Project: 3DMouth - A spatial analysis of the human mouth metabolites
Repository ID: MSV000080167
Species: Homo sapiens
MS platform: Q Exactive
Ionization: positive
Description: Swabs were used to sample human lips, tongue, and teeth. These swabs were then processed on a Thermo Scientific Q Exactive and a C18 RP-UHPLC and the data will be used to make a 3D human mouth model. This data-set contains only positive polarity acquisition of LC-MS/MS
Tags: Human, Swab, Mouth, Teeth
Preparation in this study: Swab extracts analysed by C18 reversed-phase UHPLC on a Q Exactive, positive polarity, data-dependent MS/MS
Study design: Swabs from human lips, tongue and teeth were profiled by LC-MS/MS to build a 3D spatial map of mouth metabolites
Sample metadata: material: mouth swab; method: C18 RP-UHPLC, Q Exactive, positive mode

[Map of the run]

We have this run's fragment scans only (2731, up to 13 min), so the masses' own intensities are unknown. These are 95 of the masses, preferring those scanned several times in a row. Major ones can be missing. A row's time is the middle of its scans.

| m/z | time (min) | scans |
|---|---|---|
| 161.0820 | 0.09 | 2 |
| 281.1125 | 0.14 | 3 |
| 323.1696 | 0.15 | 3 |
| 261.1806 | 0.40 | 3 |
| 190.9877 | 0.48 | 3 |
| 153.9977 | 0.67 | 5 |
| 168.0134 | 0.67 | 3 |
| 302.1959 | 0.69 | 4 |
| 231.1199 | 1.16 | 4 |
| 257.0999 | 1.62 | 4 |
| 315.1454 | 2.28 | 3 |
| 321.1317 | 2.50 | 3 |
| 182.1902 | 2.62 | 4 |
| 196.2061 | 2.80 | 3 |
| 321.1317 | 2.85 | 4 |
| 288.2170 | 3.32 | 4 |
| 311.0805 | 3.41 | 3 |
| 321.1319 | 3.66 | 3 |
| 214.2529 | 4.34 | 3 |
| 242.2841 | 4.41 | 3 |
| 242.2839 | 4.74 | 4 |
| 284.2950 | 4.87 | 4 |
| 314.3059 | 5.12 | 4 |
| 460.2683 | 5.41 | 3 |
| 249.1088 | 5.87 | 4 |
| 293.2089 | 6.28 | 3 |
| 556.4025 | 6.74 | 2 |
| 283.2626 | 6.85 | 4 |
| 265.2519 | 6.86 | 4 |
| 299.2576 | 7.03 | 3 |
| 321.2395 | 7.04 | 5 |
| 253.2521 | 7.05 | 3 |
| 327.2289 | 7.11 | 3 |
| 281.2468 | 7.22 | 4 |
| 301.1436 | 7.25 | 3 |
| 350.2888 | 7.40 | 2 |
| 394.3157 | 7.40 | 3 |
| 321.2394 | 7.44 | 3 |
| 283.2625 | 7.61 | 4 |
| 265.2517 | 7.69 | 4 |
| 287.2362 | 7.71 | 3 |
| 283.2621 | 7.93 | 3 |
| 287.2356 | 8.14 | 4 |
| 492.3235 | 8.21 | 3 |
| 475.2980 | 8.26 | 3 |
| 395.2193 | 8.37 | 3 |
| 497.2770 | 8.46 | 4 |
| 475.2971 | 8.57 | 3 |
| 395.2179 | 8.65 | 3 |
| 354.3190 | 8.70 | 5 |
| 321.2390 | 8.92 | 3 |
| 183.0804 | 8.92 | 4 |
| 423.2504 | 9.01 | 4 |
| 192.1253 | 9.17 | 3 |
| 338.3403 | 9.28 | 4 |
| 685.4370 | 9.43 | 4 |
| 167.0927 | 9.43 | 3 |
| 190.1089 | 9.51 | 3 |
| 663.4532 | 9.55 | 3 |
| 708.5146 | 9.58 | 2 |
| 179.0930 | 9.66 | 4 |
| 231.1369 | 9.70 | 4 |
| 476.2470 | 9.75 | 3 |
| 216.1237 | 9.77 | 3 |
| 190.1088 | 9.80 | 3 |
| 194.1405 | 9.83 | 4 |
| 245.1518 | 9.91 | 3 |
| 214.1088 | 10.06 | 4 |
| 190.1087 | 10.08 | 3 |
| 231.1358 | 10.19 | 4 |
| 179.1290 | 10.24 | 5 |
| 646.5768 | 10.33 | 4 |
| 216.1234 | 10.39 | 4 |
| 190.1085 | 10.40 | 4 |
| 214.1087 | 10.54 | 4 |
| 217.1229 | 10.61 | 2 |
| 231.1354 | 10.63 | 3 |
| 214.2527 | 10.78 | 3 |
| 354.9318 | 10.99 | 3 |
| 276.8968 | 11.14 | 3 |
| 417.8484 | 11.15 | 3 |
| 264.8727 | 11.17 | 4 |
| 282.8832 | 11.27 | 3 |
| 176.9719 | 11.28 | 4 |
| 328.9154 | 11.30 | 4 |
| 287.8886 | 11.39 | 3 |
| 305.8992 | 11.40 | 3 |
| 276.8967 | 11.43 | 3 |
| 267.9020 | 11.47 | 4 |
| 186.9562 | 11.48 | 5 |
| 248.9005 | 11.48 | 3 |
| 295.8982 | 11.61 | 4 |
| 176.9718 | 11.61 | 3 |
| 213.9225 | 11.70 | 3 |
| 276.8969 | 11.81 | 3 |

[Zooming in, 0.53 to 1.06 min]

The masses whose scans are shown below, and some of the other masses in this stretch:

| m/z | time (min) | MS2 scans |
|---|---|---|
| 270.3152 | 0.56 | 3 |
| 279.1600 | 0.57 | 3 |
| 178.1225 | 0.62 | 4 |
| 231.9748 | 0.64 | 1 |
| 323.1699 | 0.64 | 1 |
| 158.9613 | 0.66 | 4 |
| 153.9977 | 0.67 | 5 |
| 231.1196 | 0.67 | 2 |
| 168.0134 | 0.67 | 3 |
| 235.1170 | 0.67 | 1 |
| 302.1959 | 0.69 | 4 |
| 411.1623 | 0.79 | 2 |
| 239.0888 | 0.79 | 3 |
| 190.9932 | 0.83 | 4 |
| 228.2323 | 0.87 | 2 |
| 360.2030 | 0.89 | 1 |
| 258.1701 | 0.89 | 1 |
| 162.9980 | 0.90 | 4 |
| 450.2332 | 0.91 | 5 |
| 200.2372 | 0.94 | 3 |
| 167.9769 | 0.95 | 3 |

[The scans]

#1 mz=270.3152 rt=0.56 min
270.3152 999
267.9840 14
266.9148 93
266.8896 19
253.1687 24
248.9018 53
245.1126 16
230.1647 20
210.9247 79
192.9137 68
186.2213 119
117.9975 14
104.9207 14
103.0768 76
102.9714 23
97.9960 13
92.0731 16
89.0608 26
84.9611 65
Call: Composition C18H40N+; not identified further. A better scan would help confirm this.

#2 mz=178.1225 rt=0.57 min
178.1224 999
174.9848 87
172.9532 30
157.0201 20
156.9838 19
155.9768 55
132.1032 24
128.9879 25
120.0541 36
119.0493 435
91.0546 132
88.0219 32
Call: Composition C11H16NO+; not identified further. A better scan would help confirm this.
Fragment ions:
  178.1224 = C11H16NO+ precursor
  119.0493 = C8H7O+ (C3H9N lost)
  91.0546 = C7H7+ (C4H9NO lost)

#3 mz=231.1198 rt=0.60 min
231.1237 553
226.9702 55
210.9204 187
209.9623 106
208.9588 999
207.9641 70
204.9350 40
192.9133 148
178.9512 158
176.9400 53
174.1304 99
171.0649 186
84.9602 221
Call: Composition C9H20NaO5+; not identified further. This ion alone may not settle the call. Some main peaks are unassigned, so the spectrum may be mixed.

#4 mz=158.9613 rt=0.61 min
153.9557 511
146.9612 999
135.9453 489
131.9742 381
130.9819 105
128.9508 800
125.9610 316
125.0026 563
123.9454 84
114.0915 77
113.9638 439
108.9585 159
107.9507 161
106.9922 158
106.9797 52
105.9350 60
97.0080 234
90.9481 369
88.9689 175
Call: Likely salt cluster ion.

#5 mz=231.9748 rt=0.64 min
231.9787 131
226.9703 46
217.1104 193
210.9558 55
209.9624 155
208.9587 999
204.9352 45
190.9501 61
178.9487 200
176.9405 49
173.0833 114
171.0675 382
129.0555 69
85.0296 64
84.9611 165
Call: Likely inorganic or metal-containing ion.

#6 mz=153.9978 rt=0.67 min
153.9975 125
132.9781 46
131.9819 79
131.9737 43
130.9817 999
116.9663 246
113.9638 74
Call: Likely inorganic or metal-containing ion.

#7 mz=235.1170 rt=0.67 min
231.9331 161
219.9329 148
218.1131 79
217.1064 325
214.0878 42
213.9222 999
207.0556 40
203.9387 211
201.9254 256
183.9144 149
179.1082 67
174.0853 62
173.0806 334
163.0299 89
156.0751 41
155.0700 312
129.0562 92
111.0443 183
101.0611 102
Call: C10H19O6+; most likely C10H18O6 as [M+H]+. No structure assigned. Some main peaks are unassigned, so the spectrum may be mixed.

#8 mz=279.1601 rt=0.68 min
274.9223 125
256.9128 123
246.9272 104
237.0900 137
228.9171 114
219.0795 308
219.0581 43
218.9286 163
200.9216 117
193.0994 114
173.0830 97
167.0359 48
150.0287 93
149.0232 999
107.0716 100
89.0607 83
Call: C16H23O4+; most likely C16H22O4 as [M+H]+. No structure assigned.

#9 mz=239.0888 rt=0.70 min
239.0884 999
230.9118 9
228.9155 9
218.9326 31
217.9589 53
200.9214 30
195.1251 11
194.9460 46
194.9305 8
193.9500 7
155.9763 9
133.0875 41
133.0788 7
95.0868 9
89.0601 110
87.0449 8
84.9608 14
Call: Composition C10H16NaO5+; not identified further. This ion alone may not settle the call.

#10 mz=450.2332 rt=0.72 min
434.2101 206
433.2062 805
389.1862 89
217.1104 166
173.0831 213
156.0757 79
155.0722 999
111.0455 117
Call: Likely 1,4,7,14,17,20-hexaoxacyclohexacosane-8,13,21,26-tetrone, O=C1CCCCC(=O)OCCOCCOC(=O)CCCCC(=O)OCCOCCO1 (C20H32O10, [M+NH4]+).
Possible structures for C20H32O10 [M+NH4]+ (probability):
  1,4,7,14,17,20-hexaoxacyclohexacosane-8,13,21,26-tetrone, O=C1CCCCC(=O)OCCOCCOC(=O)CCCCC(=O)OCCOCCO1: 0.74
  other: 0.26
Fragment ions:
  433.2062 = C20H33O10+ (NH3 lost)
  389.1862 = C18H29O9+ (C2H7NO lost)
  173.0831 = C8H13O4+
  155.0722 = C8H11O3+
  111.0455 = C6H7O2+

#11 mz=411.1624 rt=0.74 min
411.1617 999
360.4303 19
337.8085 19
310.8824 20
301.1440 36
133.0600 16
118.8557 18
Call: Best ion formula, uncertain: C18H28NaO9+. This ion alone may not settle the call.

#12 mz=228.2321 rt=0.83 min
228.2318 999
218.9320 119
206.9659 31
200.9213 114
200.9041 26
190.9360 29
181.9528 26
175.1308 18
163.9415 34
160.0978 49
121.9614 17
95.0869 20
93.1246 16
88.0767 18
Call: Composition C14H30NO+; not identified further. A better scan would help confirm this.

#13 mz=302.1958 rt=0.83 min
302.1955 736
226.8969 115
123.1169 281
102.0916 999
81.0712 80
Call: [M+H]+ of C15H27NO5; best candidate, uncertain: CC1(C)CC(OC(=O)CCC(=O)O)CC(C)(C)N1CCO.
Possible structures for C15H27NO5 [M+H]+ (probability):
  CC1(C)CC(OC(=O)CCC(=O)O)CC(C)(C)N1CCO: 0.65
  CC1(C)CC(O)CC(C)(C)N1CCOC(=O)CCC(=O)O: 0.05
  CCON1C(C)(C)CC(OC(=O)CCC(=O)O)CC1(C)C: 0.04
  CC(O)N1C(C)(C)CC(OC(=O)CCC(=O)O)CC1(C)C: 0.03
  other: 0.23
Fragment ions:
  302.1955 = C15H28NO5+ precursor
  123.1169 = C9H15+ (C6H13NO5 lost)
  102.0916 = C5H12NO+
  81.0712 = C6H9+

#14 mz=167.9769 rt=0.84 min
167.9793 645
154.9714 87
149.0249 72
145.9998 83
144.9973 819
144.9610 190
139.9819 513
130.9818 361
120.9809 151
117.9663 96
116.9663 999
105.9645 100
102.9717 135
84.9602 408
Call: Likely inorganic or metal-containing ion.

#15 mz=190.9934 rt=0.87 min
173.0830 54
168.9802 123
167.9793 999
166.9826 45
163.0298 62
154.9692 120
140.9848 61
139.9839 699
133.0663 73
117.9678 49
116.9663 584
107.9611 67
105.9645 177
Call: Likely inorganic or metal-containing ion.

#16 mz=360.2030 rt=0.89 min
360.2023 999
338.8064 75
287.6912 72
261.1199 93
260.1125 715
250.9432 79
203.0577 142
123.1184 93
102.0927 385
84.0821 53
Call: Best ion formula, uncertain: C17H30NO7+. A better scan would help confirm this.
Fragment ions:
  360.2023 = C17H30NO7+ precursor
  260.1125 = C11H18NO6+ (C6H12O lost)
  203.0577 = C8H11O6+ (C9H19NO lost)
  123.1184 = C9H15+
  102.0927 = C5H12NO+
  84.0821 = C5H10N+

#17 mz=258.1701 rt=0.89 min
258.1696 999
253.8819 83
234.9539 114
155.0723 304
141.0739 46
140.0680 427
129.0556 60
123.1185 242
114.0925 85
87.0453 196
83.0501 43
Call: Best ion formula, uncertain: C13H24NO4+. A better scan would help confirm this.
Possible structures for C13H23NO4 [M+H]+ (probability):
  4-oxo-4-(2,2,6,6-tetramethylpiperidin-4-yl)oxybutanoic acid, CC1(C)CC(OC(=O)CCC(=O)O)CC(C)(C)N1: 0.11
  other: 0.89
Fragment ions:
  258.1696 = C13H24NO4+ precursor
  155.0723 = C8H11O3+ (C5H13NO lost)
  129.0556 = C6H9O3+ (C7H15NO lost)
  123.1185 = C9H15+ (C4H9NO4 lost)
  114.0925 = C6H12NO+ (C7H12O3 lost)
  87.0453 = C4H7O2+ (C9H17NO2 lost)
  83.0501 = C5H7O+ (C8H17NO3 lost)

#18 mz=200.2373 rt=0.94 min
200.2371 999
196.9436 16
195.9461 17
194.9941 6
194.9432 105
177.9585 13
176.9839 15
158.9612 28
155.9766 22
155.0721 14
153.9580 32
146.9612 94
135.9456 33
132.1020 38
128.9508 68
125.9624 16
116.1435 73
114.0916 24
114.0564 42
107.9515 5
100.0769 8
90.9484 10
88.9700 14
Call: Likely inorganic or metal-containing ion.

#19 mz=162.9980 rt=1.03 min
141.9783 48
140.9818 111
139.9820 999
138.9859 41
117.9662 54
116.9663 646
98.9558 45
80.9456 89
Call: Likely inorganic or metal-containing ion.

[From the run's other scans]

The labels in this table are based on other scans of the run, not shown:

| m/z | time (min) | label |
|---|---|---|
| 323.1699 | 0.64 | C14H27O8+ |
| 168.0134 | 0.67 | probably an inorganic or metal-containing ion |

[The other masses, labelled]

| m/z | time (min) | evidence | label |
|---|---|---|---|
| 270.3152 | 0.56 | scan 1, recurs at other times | probably C18H40N+ (perhaps background, or a peak's tail) |
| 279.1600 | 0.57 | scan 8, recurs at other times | probably C16H22O4 [M+H]+ (perhaps background, or a peak's tail) |
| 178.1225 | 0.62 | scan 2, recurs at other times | probably C11H16NO+ (perhaps background, or a peak's tail) |
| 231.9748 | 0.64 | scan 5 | probably an inorganic or metal-containing ion |
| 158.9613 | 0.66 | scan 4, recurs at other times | probably a salt cluster ion (perhaps background, or a peak's tail) |
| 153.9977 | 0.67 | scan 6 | probably an inorganic or metal-containing ion |
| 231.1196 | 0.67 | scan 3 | probably C9H20NaO5+ (the spectrum may be mixed) |
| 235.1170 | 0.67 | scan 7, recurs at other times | probably C10H18O6 [M+H]+ (the spectrum may be mixed) (perhaps background, or a peak's tail) |
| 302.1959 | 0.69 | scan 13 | tentatively CC1(C)CC(OC(=O)CCC(=O)O)CC(C)(C)N1CCO, C15H27NO5 [M+H]+, usually a lab contaminant |
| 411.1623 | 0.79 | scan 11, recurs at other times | tentatively C18H28NaO9+ (perhaps background, or a peak's tail) |
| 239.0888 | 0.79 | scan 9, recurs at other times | probably C10H16NaO5+ (perhaps background, or a peak's tail) |
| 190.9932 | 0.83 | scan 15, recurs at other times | probably an inorganic or metal-containing ion (perhaps background, or a peak's tail) |
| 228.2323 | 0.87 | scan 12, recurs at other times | probably C14H30NO+ (perhaps background, or a peak's tail) |
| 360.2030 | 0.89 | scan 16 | tentatively C17H30NO7+ |
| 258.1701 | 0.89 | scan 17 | tentatively C13H24NO4+ |
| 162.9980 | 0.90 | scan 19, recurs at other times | probably an inorganic or metal-containing ion (perhaps background, or a peak's tail) |
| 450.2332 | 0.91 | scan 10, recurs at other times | likely 1,4,7,14,17,20-hexaoxacyclohexacosane-8,13,21,26-tetrone, C20H32O10 [M+NH4]+, usually a lab contaminant (perhaps background, or a peak's tail) |
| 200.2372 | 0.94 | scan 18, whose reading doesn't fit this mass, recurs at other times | unassigned (perhaps background, or a peak's tail) |
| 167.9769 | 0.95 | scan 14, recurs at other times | probably an inorganic or metal-containing ion (perhaps background, or a peak's tail) |